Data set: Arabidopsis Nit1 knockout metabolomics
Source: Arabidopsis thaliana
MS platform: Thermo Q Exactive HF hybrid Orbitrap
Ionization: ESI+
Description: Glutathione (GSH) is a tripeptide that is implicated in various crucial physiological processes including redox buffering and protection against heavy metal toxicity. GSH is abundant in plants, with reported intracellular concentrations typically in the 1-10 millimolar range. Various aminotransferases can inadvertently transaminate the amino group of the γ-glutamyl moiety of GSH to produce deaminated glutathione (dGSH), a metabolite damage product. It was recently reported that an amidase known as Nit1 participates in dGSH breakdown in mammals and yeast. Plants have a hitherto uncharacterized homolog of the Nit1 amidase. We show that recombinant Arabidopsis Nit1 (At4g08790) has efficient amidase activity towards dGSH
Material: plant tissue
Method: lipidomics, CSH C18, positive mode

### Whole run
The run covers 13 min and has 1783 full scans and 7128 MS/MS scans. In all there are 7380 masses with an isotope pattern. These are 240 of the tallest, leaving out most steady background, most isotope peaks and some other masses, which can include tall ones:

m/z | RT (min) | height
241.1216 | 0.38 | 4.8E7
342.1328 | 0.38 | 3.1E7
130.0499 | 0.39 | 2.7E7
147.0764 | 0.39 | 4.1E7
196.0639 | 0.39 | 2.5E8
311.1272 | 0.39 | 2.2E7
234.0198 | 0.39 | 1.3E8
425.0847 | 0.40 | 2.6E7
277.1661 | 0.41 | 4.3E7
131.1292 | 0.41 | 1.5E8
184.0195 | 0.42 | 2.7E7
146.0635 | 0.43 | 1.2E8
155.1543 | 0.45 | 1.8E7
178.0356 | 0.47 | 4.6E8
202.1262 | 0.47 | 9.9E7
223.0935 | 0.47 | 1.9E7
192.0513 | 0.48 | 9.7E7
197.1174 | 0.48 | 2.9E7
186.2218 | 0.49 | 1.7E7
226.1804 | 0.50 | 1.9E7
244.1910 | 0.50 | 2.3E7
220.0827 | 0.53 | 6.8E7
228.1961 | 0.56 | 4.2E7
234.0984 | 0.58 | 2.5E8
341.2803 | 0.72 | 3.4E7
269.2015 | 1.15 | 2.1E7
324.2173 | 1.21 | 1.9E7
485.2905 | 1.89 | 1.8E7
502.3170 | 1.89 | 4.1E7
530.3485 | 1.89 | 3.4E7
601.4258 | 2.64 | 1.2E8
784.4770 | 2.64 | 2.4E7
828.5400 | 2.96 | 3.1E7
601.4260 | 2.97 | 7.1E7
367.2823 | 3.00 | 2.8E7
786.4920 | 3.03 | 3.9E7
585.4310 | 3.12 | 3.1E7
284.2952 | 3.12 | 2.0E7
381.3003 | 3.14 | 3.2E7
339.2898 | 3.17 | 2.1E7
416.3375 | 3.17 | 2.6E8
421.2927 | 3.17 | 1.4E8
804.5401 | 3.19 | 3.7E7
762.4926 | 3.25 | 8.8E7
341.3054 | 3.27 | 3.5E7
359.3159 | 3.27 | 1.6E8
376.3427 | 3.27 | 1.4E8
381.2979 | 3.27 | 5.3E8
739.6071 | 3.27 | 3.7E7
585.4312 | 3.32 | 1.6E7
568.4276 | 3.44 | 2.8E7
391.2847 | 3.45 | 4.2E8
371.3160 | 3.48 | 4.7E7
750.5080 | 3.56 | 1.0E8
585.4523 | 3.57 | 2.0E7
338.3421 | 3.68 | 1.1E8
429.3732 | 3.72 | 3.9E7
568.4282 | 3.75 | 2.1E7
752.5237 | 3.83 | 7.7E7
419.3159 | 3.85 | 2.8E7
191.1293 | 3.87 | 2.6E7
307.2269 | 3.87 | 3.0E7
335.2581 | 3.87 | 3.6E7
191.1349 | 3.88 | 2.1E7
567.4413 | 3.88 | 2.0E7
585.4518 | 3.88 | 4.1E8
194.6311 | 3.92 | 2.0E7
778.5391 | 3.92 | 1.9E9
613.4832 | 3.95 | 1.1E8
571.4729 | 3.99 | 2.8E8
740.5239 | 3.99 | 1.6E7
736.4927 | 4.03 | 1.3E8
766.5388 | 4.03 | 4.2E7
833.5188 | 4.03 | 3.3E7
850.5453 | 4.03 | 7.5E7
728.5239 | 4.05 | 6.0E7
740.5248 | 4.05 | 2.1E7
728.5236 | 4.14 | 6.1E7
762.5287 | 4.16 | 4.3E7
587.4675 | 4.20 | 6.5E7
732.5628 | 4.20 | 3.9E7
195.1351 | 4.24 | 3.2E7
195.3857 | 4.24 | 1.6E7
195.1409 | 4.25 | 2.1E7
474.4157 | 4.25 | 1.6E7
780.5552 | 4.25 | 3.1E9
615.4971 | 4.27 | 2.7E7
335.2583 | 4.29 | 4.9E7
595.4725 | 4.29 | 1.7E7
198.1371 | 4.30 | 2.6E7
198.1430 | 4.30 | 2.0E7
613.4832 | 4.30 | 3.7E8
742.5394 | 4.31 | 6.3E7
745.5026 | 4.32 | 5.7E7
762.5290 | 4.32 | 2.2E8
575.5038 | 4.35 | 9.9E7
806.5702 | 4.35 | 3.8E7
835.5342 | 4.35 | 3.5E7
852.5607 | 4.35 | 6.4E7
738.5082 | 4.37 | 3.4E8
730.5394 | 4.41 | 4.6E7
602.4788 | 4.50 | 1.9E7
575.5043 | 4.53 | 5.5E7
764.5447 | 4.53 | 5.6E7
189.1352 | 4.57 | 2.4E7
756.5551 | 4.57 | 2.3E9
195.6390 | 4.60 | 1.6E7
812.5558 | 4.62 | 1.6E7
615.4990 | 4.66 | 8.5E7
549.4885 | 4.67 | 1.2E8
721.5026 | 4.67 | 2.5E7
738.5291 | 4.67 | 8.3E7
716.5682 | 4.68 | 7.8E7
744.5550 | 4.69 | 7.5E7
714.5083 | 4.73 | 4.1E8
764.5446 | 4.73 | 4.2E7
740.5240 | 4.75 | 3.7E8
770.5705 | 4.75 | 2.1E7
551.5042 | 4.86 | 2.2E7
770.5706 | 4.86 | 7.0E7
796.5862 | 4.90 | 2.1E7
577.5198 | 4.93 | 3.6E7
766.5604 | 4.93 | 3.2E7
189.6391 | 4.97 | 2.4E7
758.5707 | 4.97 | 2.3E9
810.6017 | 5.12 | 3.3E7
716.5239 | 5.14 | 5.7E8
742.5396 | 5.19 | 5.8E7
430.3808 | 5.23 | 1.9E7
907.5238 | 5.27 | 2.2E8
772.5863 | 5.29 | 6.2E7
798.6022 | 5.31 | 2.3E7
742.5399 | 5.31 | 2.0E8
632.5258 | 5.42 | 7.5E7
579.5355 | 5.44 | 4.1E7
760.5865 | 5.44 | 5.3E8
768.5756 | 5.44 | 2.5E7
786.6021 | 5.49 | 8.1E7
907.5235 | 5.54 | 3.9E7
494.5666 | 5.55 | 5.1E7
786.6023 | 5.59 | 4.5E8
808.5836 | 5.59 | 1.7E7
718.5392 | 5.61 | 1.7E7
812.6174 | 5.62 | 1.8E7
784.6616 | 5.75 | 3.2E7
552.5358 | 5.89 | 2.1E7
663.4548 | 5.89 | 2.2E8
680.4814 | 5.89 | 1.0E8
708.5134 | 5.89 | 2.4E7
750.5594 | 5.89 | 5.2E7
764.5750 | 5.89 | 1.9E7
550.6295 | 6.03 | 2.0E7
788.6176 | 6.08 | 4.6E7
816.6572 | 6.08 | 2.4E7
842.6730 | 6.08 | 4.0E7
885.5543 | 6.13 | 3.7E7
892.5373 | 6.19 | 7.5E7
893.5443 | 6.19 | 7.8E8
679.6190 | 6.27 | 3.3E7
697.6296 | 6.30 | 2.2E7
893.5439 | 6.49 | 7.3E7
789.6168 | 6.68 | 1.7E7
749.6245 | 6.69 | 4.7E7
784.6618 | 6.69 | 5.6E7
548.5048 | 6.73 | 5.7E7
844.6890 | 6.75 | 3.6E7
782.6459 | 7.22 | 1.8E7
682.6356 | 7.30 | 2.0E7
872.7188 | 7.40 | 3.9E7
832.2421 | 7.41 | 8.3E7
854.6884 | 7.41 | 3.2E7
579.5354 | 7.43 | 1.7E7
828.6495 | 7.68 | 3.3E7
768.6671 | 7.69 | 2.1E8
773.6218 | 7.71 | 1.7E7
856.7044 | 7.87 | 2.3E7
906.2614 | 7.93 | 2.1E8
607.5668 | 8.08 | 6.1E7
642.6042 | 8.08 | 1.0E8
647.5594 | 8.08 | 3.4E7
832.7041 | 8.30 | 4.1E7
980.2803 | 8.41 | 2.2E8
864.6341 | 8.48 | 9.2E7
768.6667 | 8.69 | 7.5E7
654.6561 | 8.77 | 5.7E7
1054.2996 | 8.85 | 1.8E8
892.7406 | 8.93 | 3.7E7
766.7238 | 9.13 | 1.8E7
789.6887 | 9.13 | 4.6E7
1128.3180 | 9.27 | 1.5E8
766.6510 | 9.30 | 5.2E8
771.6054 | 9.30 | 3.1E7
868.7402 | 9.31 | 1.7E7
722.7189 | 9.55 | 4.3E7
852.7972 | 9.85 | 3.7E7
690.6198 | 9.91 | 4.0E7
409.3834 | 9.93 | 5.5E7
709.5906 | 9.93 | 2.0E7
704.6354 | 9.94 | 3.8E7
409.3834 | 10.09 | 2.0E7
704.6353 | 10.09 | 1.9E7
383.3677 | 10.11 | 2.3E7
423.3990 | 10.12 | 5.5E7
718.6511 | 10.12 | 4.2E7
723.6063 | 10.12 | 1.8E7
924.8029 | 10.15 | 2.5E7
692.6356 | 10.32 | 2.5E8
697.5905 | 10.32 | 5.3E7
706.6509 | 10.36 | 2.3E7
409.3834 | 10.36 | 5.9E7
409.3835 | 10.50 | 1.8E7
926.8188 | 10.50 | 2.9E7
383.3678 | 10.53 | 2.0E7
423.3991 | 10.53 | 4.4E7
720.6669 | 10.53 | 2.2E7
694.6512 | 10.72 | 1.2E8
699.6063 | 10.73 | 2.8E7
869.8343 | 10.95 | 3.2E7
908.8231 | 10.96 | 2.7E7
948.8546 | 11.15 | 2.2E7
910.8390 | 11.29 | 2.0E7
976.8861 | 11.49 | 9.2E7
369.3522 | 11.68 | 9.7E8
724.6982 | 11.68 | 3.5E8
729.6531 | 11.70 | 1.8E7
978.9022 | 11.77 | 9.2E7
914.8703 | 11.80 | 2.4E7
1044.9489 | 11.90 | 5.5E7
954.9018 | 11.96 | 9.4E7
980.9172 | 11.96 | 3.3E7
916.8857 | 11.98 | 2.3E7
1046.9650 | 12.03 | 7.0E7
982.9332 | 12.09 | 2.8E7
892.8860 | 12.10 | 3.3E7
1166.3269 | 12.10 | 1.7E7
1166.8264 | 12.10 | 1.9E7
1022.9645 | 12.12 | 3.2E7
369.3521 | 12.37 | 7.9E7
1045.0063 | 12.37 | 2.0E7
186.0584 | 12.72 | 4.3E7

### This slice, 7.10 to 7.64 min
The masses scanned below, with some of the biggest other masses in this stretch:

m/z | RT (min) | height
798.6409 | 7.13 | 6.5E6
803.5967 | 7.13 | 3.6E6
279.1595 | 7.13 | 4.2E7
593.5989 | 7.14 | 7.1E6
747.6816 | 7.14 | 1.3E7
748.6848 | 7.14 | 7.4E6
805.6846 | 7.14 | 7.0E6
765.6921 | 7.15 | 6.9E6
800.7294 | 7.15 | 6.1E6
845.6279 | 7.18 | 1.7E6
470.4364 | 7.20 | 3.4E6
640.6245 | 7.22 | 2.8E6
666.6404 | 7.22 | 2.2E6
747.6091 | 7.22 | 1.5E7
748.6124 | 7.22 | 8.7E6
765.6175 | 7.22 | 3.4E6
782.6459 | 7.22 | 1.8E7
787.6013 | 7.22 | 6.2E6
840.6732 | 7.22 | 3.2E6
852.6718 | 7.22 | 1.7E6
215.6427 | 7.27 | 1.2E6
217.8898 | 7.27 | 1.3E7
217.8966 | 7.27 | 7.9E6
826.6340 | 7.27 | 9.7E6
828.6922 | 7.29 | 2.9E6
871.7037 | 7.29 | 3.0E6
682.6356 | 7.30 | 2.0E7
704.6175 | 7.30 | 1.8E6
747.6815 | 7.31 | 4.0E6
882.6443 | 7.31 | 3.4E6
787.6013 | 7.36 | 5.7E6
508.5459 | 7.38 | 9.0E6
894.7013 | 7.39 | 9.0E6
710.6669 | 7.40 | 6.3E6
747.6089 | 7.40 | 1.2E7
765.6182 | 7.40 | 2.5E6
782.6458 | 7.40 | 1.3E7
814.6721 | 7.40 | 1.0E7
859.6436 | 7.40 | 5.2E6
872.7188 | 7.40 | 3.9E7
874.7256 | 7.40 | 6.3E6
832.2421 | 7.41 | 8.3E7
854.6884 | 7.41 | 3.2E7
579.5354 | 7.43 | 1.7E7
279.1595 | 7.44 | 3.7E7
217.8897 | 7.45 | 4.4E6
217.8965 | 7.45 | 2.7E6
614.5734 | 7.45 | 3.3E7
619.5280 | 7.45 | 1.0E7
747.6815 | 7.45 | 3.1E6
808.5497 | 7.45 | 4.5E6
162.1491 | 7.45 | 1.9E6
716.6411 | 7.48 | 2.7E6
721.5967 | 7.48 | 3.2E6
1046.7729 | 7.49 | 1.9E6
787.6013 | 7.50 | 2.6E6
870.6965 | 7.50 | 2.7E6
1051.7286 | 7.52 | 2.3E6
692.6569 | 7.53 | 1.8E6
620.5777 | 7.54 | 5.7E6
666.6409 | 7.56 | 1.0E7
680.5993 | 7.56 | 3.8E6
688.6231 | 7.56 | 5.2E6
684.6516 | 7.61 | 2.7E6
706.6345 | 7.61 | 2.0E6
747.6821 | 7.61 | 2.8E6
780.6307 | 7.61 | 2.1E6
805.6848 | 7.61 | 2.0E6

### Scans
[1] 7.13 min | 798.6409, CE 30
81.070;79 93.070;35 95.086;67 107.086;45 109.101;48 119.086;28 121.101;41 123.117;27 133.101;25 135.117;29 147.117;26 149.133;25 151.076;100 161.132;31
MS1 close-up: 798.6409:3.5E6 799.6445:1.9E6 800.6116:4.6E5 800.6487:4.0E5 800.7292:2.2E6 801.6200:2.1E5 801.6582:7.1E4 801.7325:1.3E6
Low-mass fragments fit 161.132 C12H17+, 151.076 C9H11O2+, 149.133 C11H17+, 147.117 C11H15+, 133.101 C10H13+, 119.086 C9H11+, 109.101 C8H13+, 107.086 C8H11+, 95.086 C7H11+, 93.070 C7H9+, 81.070 C6H9+.

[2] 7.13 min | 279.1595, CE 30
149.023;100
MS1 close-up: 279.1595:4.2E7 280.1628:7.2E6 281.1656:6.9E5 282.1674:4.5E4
Tentatively Dibutyl phthalate, CCCCOC(=O)c1ccccc1C(=O)OCCCC or a related isomer (C16H22O4, [M+H]+). (p = 0.61).
Candidates for C16H22O4 [M+H]+, with the chance of each: Dibutyl phthalate, CCCCOC(=O)c1ccccc1C(=O)OCCCC 0.47 | Diisobutyl phthalate, CC(C)COC(=O)c1ccccc1C(=O)OCC(C)C 0.06 | Octyl hydrogen phthalate, CCCCCCCCOC(=O)c1ccccc1C(=O)O 0.05 | other 0.42
Fragment ions: m/z 149.023 C8H5O3+

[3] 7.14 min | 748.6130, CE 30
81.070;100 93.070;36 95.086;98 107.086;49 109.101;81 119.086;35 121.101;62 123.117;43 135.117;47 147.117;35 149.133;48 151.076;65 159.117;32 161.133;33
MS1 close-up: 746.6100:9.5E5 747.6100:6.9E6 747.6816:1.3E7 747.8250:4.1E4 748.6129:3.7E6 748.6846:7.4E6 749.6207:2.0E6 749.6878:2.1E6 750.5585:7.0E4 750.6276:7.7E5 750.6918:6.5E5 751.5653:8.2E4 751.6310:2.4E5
Ranked ion formulas (unconfirmed): C42H86NO7S+ 0.14. Low-mass fragments fit 161.133 C12H17+, 159.117 C12H15+, 151.076 C9H11O2+, 149.133 C11H17+, 147.117 C11H15+, 119.086 C9H11+, 109.101 C8H13+, 107.086 C8H11+, 95.086 C7H11+, 93.070 C7H9+, 81.070 C6H9+. The spectrum may be mixed.

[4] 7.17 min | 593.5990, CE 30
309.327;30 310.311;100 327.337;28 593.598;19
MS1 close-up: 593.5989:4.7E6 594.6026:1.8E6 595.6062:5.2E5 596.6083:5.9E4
[M+H]+ of C38H76N2O2; probably CCCCCCCCCCCCCCCCCC(=O)NCCNC(=O)CCCCCCCCCCCCCCCCC or a near isomer. (p = 0.75). Class: Fatty Acyls.
Fragment ions: m/z 309.327 C20H41N2+ | m/z 310.311 C20H40NO+ | m/z 327.337 C20H43N2O+ | m/z 593.598 C38H77N2O2+ (precursor)

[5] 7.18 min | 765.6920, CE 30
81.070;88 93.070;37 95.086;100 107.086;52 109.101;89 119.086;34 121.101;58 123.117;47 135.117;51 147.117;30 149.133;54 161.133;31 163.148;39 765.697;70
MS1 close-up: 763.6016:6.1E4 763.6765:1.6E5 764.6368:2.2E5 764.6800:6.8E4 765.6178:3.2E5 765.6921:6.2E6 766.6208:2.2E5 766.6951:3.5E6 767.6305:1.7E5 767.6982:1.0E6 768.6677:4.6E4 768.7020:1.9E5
Low-mass fragments fit 163.148 C12H19+, 161.133 C12H17+, 149.133 C11H17+, 147.117 C11H15+, 119.086 C9H11+, 109.101 C8H13+, 107.086 C8H11+, 95.086 C7H11+, 93.070 C7H9+, 81.070 C6H9+.

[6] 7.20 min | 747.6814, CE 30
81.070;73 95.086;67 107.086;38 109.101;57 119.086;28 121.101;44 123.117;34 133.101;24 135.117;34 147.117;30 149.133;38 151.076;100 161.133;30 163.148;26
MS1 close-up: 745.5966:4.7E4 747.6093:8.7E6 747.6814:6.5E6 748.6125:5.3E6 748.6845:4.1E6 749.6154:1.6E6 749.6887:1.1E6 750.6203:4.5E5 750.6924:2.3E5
Ranked ion formulas (unconfirmed): C43H91N2O7+ 0.20. Low-mass fragments fit 163.148 C12H19+, 161.133 C12H17+, 151.076 C9H11O2+, 149.133 C11H17+, 147.117 C11H15+, 133.101 C10H13+, 119.086 C9H11+, 109.101 C8H13+, 107.086 C8H11+, 95.086 C7H11+, 81.070 C6H9+. The spectrum may be mixed.

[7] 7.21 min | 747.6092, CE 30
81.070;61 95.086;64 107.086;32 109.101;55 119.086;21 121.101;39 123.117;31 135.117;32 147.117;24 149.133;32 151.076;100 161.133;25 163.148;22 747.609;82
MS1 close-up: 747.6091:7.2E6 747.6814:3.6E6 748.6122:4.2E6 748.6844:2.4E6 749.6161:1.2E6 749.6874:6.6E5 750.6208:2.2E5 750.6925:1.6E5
Ranked ion formulas (unconfirmed): C53H79O2+ 0.75; C41H83N2O9+ 0.09. If right, neutral C53H78O2, [M+H]+. If C53H79O2+: peaks explained: 163.148 C12H19+, 161.133 C12H17+, 151.076 C9H11O2+, 149.133 C11H17+, 147.117 C11H15+, 119.086 C9H11+, 109.101 C8H13+, 107.086 C8H11+, 95.086 C7H11+, 81.070 C6H9+.

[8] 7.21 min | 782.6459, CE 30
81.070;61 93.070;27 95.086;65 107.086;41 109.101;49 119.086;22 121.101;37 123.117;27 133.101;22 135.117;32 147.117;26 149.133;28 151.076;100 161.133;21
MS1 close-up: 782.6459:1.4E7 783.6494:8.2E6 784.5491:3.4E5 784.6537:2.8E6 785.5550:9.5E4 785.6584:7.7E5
Best ion formula, uncertain: C53H84NO3+. (p = 0.61).
Candidates for C53H80O3 [M+NH4]+, with the chance of each: CC(C)=CCCC(C)=CCCC(C)=CCCC(C)=CCCC(C)=CCCC(C)=CCCC(C)=CCCC(C)=CC(O)CC(C)=CCC1=CC(=O)C(C)=C(C)C1=O 0.14 | other 0.86
Fragment ions: m/z 81.070 C6H9+ | m/z 93.070 C7H9+ | m/z 95.086 C7H11+ | m/z 107.086 C8H11+ | m/z 109.101 C8H13+ | m/z 119.086 C9H11+ | m/z 133.101 C10H13+ | m/z 147.117 C11H15+ | m/z 149.133 C11H17+ | m/z 151.076 C9H11O2+ | m/z 161.133 C12H17+

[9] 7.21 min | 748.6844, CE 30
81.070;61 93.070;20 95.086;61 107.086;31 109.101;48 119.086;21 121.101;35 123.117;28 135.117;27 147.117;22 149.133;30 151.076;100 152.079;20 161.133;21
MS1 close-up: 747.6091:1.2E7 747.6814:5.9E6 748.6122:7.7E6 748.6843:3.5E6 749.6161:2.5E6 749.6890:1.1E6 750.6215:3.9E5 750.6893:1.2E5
Ranked ion formulas (unconfirmed): C47H90NO5+ 0.39. Low-mass fragments fit 161.133 C12H17+, 151.076 C9H11O2+, 149.133 C11H17+, 147.117 C11H15+, 119.086 C9H11+, 109.101 C8H13+, 107.086 C8H11+, 95.086 C7H11+, 93.070 C7H9+, 81.070 C6H9+. The spectrum may be mixed.

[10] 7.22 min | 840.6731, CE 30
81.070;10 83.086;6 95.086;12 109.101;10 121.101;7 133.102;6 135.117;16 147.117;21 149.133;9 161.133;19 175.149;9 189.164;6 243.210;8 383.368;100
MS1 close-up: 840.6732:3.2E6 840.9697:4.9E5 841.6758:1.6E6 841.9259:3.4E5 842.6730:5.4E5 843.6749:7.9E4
Ion C52H90NO7+, likely [M+NH4]+ of C52H86O7; structure open. (p = 0.80). Class: Steroids and steroid derivatives.
Candidates for C52H86O7 [M+NH4]+, with the chance of each: CCCCCC=CCC=CCC=CCCCCC(=O)OCC1OC(OC2CCC3(C)C(=CCC4C3CCC3(C)C(C(C)CCC(C)C(C)C)CCC43)C2)C(O)C(O)C1O (in silico) 0.15 | other 0.85
Fragment ions: m/z 81.070 C6H9+ | m/z 83.086 C6H11+ | m/z 95.086 C7H11+ | m/z 109.101 C8H13+ | m/z 133.102 C10H13+ | m/z 147.117 C11H15+ | m/z 149.133 C11H17+ | m/z 161.133 C12H17+ | m/z 175.149 C13H19+ | m/z 189.164 C14H21+ | m/z 243.210 C18H27+ | m/z 383.368 C28H47+

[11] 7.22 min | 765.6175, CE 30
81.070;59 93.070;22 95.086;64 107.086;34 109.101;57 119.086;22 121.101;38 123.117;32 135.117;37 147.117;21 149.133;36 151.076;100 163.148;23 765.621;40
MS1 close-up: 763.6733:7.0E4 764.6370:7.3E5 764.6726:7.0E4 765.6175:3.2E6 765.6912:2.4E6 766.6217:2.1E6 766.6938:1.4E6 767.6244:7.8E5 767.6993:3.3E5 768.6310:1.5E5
Elutes with scan 8, and the two masses fit one molecule, C53H80O3, as [M+NH4]+ there and [M+H]+ here. From this scan alone: Low-mass fragments fit 163.148 C12H19+, 151.076 C9H11O2+, 149.133 C11H17+, 147.117 C11H15+, 119.086 C9H11+, 109.101 C8H13+, 107.086 C8H11+, 95.086 C7H11+, 93.070 C7H9+, 81.070 C6H9+.

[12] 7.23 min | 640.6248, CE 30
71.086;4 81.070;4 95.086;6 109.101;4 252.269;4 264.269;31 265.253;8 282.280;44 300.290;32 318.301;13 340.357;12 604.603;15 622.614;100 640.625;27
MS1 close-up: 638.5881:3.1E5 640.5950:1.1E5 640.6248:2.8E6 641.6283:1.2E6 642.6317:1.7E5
Probably Cer 40:0;O3, C40H81NO4, as [M+H]+. (p = 0.77).
Fragment ions: m/z 81.070 C6H9+ | m/z 95.086 C7H11+ | m/z 264.269 C18H34N+ | m/z 265.253 C18H33O+ | m/z 282.280 C18H36NO+ | m/z 300.290 C18H38NO2+ | m/z 318.301 C18H40NO3+ | m/z 340.357 C22H46NO+ | m/z 604.603 C40H78NO2+ | m/z 622.614 C40H80NO3+ | m/z 640.625 C40H82NO4+ (precursor)

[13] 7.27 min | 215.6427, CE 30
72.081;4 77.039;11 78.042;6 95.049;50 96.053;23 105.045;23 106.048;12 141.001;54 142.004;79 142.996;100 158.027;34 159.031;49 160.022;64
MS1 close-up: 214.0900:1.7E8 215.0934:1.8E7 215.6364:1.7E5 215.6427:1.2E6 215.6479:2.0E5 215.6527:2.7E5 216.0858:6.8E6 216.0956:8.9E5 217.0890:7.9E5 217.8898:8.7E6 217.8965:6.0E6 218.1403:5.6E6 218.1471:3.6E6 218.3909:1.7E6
No confident match or formula. The spectrum may be mixed.

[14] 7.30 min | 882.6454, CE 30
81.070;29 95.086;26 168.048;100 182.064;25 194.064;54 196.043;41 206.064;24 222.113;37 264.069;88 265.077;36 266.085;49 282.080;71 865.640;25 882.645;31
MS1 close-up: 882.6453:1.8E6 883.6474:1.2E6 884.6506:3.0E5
Low-mass fragments fit 95.086 C7H11+, 81.070 C6H9+.

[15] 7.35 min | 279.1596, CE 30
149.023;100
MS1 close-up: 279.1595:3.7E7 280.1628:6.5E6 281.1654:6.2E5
Tentatively Dibutyl phthalate, CCCCOC(=O)c1ccccc1C(=O)OCCCC or a related isomer (C16H22O4, [M+H]+). (p = 0.61). Class: Benzene and substituted derivatives.
Candidates for C16H22O4 [M+H]+, with the chance of each: Dibutyl phthalate, CCCCOC(=O)c1ccccc1C(=O)OCCCC 0.47 | Octyl hydrogen phthalate, CCCCCCCCOC(=O)c1ccccc1C(=O)O 0.05 | Diisobutyl phthalate, CC(C)COC(=O)c1ccccc1C(=O)OCC(C)C 0.05 | other 0.43
Fragment ions: m/z 149.023 C8H5O3+

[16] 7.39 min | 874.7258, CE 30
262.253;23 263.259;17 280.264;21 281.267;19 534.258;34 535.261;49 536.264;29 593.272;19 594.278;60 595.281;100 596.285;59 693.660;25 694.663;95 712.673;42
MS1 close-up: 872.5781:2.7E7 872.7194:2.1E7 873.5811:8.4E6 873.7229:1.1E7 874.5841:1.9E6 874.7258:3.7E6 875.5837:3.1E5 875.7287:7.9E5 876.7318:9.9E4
Precursor loses C6H10O5 to 712.673, C6H12O6 to 694.663.

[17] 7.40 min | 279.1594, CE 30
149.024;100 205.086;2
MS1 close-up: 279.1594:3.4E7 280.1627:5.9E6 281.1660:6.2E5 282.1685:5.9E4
Tentatively Dibutyl phthalate, CCCCOC(=O)c1ccccc1C(=O)OCCCC or a related isomer (C16H22O4, [M+H]+). (p = 0.63). Class: Benzene and substituted derivatives.
Candidates for C16H22O4 [M+H]+, with the chance of each: Dibutyl phthalate, CCCCOC(=O)c1ccccc1C(=O)OCCCC 0.48 | Diisobutyl phthalate, CC(C)COC(=O)c1ccccc1C(=O)OCC(C)C 0.07 | Octyl hydrogen phthalate, CCCCCCCCOC(=O)c1ccccc1C(=O)O 0.06 | other 0.39
Fragment ions: m/z 149.024 C8H5O3+

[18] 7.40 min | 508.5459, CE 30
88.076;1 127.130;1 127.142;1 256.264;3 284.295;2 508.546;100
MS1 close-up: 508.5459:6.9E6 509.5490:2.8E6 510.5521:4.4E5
Tentatively N-octadecylhexadecanamide, CCCCCCCCCCCCCCCCCCNC(=O)CCCCCCCCCCCCCCC or a related isomer (C34H69NO, [M+H]+). (p = 0.56).
Fragment ions: m/z 88.076 C4H10NO+ | m/z 256.264 C16H34NO+ | m/z 284.295 C18H38NO+ | m/z 508.546 C34H70NO+ (precursor)

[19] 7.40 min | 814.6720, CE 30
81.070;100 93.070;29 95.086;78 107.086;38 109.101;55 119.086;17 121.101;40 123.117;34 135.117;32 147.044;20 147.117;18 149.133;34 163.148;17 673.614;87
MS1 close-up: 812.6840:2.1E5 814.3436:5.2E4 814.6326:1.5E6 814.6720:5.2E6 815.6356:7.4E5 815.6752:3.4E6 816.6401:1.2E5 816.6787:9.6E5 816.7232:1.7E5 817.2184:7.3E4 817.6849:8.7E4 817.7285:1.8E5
Low-mass fragments fit 163.148 C12H19+, 149.133 C11H17+, 147.117 C11H15+, 119.086 C9H11+, 109.101 C8H13+, 107.086 C8H11+, 95.086 C7H11+, 93.070 C7H9+, 81.070 C6H9+.

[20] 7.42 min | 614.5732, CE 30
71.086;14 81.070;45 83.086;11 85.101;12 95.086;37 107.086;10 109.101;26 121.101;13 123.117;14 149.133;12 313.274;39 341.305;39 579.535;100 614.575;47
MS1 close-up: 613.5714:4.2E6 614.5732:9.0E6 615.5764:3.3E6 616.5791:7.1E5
[M+NH4]+ of DG 16:0_18:0, C37H72O5 (rule-based lipid annotation).
Fragment ions: m/z 71.086 C5H11+ | m/z 81.070 C6H9+ | m/z 83.086 C6H11+ | m/z 85.101 C6H13+ | m/z 95.086 C7H11+ | m/z 107.086 C8H11+ | m/z 109.101 C8H13+ | m/z 149.133 C11H17+ | m/z 313.274 C19H37O3+ | m/z 341.305 C21H41O3+ | m/z 579.535 C37H71O4+ | m/z 614.575 C37H76NO5+ (precursor)

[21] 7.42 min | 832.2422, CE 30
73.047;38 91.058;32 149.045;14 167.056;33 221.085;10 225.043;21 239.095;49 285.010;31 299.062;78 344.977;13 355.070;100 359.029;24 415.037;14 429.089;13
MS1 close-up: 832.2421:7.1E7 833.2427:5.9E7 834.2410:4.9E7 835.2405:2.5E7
Reads as siloxane background ion. (p = 0.95)

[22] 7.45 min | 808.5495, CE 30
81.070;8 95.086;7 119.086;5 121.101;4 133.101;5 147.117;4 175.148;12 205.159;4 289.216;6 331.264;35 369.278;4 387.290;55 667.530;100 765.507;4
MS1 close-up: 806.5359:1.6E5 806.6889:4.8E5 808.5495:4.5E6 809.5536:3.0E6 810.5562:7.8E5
Best ion formula, uncertain: C45H79NO9P+. (p = 0.88). Class: Glycerophospholipids.
Fragment ions: m/z 81.070 C6H9+ | m/z 95.086 C7H11+ | m/z 119.086 C9H11+ | m/z 133.101 C10H13+ | m/z 175.148 C13H19+ | m/z 289.216 C19H29O2+ | m/z 331.264 C22H35O2+ | m/z 369.278 C18H42O5P+ | m/z 387.290 C25H39O3+ | m/z 667.530 C43H71O5+ | m/z 765.507 C43H74O9P+

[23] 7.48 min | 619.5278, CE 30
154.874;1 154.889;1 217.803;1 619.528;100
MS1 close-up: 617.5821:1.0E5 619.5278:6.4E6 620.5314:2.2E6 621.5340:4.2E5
Appears at about the same time as scan 20, and together they fit one molecule, C37H72O5, as [M+NH4]+ there and [M+Na]+ here. That would make the ion C37H72NaO5+.

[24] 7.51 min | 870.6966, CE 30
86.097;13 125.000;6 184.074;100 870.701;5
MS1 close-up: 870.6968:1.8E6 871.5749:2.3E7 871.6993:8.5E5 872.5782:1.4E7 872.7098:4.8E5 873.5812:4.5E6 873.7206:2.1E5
phosphatidylcholine; PC 42:2; C50H96NO8P; [M+H]+.
Fragment ions: m/z 86.097 C5H12N+ | m/z 125.000 C2H6O4P+ | m/z 184.074 C5H15NO4P+ | m/z 870.701 C50H97NO8P+ (precursor)

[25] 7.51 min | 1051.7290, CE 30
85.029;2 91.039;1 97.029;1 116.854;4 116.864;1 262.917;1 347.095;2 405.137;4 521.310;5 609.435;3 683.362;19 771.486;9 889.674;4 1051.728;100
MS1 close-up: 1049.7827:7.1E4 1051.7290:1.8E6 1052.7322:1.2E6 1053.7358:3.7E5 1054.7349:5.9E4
Low-mass fragments fit 97.029 C5H5O2+, 91.039 C3H7O3+, 85.029 C4H5O2+.

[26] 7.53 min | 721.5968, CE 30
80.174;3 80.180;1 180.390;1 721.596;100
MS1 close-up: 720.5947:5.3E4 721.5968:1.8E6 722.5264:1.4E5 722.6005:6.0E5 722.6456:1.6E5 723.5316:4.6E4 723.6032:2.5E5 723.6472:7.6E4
The ion is C42H82NaO7+. Another ion of the same compound would help confirm this.

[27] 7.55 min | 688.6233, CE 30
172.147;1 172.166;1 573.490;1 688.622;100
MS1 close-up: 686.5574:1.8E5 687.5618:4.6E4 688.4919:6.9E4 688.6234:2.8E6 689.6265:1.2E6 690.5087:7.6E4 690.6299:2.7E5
The ion is C42H83NNaO4+. Another ion of the same compound would help confirm this.

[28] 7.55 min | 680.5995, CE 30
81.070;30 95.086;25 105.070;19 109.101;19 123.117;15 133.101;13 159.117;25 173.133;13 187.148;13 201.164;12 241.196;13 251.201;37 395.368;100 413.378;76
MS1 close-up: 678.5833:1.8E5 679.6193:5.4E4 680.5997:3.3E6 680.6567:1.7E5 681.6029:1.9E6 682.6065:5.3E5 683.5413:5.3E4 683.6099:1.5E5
Best ion formula, uncertain: C45H78NO3+. (p = 0.59).
Fragment ions: m/z 81.070 C6H9+ | m/z 95.086 C7H11+ | m/z 105.070 C8H9+ | m/z 109.101 C8H13+ | m/z 133.101 C10H13+ | m/z 159.117 C12H15+ | m/z 173.133 C13H17+ | m/z 187.148 C14H19+ | m/z 201.164 C15H21+ | m/z 241.196 C18H25+ | m/z 251.201 C16H27O2+ | m/z 395.368 C29H47+ | m/z 413.378 C29H49O+

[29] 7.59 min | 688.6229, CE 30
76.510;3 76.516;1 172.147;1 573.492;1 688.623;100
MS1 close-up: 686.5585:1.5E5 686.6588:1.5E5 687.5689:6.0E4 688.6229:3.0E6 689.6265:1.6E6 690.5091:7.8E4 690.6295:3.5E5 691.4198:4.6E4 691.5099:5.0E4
The ion is C42H83NNaO4+. Another ion of the same compound would help confirm this.

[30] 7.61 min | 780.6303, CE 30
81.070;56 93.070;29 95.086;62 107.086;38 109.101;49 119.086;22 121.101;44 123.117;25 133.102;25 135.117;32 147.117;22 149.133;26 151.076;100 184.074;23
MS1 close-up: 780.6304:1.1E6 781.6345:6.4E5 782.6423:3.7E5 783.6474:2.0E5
Low-mass fragments fit 151.076 C9H11O2+, 149.133 C11H17+, 147.117 C11H15+, 133.102 C10H13+, 119.086 C9H11+, 109.101 C8H13+, 107.086 C8H11+, 95.086 C7H11+, 93.070 C7H9+, 81.070 C6H9+.

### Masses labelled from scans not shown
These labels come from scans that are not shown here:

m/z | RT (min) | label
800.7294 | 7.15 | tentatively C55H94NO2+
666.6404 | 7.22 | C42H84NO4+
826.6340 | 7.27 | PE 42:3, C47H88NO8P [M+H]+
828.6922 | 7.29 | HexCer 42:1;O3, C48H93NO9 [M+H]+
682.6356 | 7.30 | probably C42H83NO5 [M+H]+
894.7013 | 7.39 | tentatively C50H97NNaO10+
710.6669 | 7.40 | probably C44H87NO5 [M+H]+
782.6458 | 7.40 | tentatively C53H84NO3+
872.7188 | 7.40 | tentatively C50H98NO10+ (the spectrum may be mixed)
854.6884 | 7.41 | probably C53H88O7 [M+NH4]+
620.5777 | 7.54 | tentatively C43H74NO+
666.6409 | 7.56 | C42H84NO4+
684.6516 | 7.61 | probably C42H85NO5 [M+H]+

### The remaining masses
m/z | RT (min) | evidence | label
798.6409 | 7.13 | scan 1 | unknown
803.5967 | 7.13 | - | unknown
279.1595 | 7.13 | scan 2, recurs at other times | tentatively Dibutyl phthalate or an isomer, C16H22O4 [M+H]+, usually a lab contaminant (perhaps background, or a peak's tail)
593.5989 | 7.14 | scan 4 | likely CCCCCCCCCCCCCCCCCC(=O)NCCNC(=O)CCCCCCCCCCCCCCCCC or an isomer, C38H76N2O2 [M+H]+, usually a lab contaminant
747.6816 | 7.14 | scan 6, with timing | probably [M+H-2H2O]+ of the molecule that gives 800.7294 (tentatively C55H90O2)
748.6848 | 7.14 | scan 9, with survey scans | probably an isotope peak of 747.6816
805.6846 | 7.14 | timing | probably [M+Na]+ of the molecule that gives 800.7294 (tentatively C55H90O2)
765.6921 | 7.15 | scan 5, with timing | probably [M+H-H2O]+ of the molecule that gives 800.7294 (tentatively C55H90O2)
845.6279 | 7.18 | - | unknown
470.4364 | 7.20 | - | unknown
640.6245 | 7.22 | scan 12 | likely Cer 40:0;O3, C40H81NO4 [M+H]+
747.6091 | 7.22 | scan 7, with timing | probably [M+H-H2O]+ of the molecule that gives 782.6459 (tentatively C53H80O3)
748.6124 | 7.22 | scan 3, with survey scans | probably an isotope peak of 747.6091
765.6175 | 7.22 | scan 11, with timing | probably [M+H]+ of the molecule that gives 782.6459 (tentatively C53H80O3)
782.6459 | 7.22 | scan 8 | tentatively C53H84NO3+, which with 765.6175, 787.6013 and 747.6091 fits [M+NH4]+ of C53H80O3
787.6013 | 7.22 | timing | probably [M+Na]+ of the molecule that gives 782.6459 (tentatively C53H80O3)
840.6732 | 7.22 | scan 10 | probably C52H86O7 [M+NH4]+
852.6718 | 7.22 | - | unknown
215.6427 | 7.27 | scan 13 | unknown
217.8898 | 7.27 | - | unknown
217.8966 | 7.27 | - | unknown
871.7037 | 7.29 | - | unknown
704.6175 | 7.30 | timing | probably [M+Na]+ of the molecule that gives 682.6356 (C42H83NO5)
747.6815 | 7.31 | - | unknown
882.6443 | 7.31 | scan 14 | unknown
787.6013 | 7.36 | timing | probably [M+Na]+ of the molecule that gives 782.6458 (tentatively C53H80O3)
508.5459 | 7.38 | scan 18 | tentatively N-octadecylhexadecanamide or an isomer, C34H69NO [M+H]+
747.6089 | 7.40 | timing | probably [M+H-H2O]+ of the molecule that gives 782.6458 (tentatively C53H80O3)
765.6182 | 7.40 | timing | probably [M+H]+ of the molecule that gives 782.6458 (tentatively C53H80O3)
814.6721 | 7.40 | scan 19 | unknown
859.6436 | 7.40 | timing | probably [M+Na]+ of the molecule that gives 854.6884 (C53H88O7)
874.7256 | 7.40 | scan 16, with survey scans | probably an isotope peak of 872.7188
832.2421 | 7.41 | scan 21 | probably a siloxane background ion
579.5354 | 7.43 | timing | probably [M+H-H2O]+ of the molecule that gives 614.5734 (DG 16:0_18:0)
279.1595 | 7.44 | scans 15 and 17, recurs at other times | tentatively Dibutyl phthalate or an isomer, C16H22O4 [M+H]+, usually a lab contaminant (perhaps background, or a peak's tail)
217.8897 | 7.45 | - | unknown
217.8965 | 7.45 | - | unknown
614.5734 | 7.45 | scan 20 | DG 16:0_18:0, C37H72O5 [M+NH4]+
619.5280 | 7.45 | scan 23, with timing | probably [M+Na]+ of the molecule that gives 614.5734 (DG 16:0_18:0)
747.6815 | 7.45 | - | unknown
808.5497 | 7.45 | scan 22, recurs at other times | tentatively C45H79NO9P+ (perhaps background, or a peak's tail)
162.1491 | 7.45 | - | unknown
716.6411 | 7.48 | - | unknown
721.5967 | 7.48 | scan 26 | probably C42H82NaO7+
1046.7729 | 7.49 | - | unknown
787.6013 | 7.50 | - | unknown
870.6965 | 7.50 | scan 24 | PC 42:2, C50H96NO8P [M+H]+
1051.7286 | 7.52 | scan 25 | unknown
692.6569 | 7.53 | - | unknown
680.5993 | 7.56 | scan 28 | tentatively C45H78NO3+
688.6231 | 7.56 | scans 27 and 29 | probably C42H83NNaO4+
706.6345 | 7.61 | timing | probably [M+Na]+ of the molecule that gives 684.6516 (C42H85NO5)
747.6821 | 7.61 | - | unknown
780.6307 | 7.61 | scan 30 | unknown
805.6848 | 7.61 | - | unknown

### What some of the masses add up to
- At 7.15 min, 4 masses probably come from one molecule, C55H90O2: 800.7294 [M+NH4]+, 805.6846 [M+Na]+, 765.6921 [M+H-H2O]+ and 747.6816 [M+H-2H2O]+.
- At 7.22 min, 4 masses probably come from one molecule, C53H80O3: 782.6459 [M+NH4]+, 765.6175 [M+H]+, 787.6013 [M+Na]+ and 747.6091 [M+H-H2O]+.
- At 7.30 min, 2 masses probably come from one molecule, C42H83NO5: 682.6356 [M+H]+ and 704.6175 [M+Na]+.
- At 7.40 min, 4 masses probably come from one molecule, C53H80O3: 782.6458 [M+NH4]+, 765.6182 [M+H]+, 787.6013 [M+Na]+ and 747.6089 [M+H-H2O]+.
- At 7.41 min, 2 masses probably come from one molecule, C53H88O7: 854.6884 [M+NH4]+ and 859.6436 [M+Na]+.
- At 7.45 min, 3 masses probably come from one molecule, DG 16:0_18:0 (C37H72O5): 614.5734 [M+NH4]+, 619.5280 [M+Na]+ and 579.5354 [M+H-H2O]+.
- At 7.61 min, 2 masses probably come from one molecule, C42H85NO5: 684.6516 [M+H]+ and 706.6345 [M+Na]+.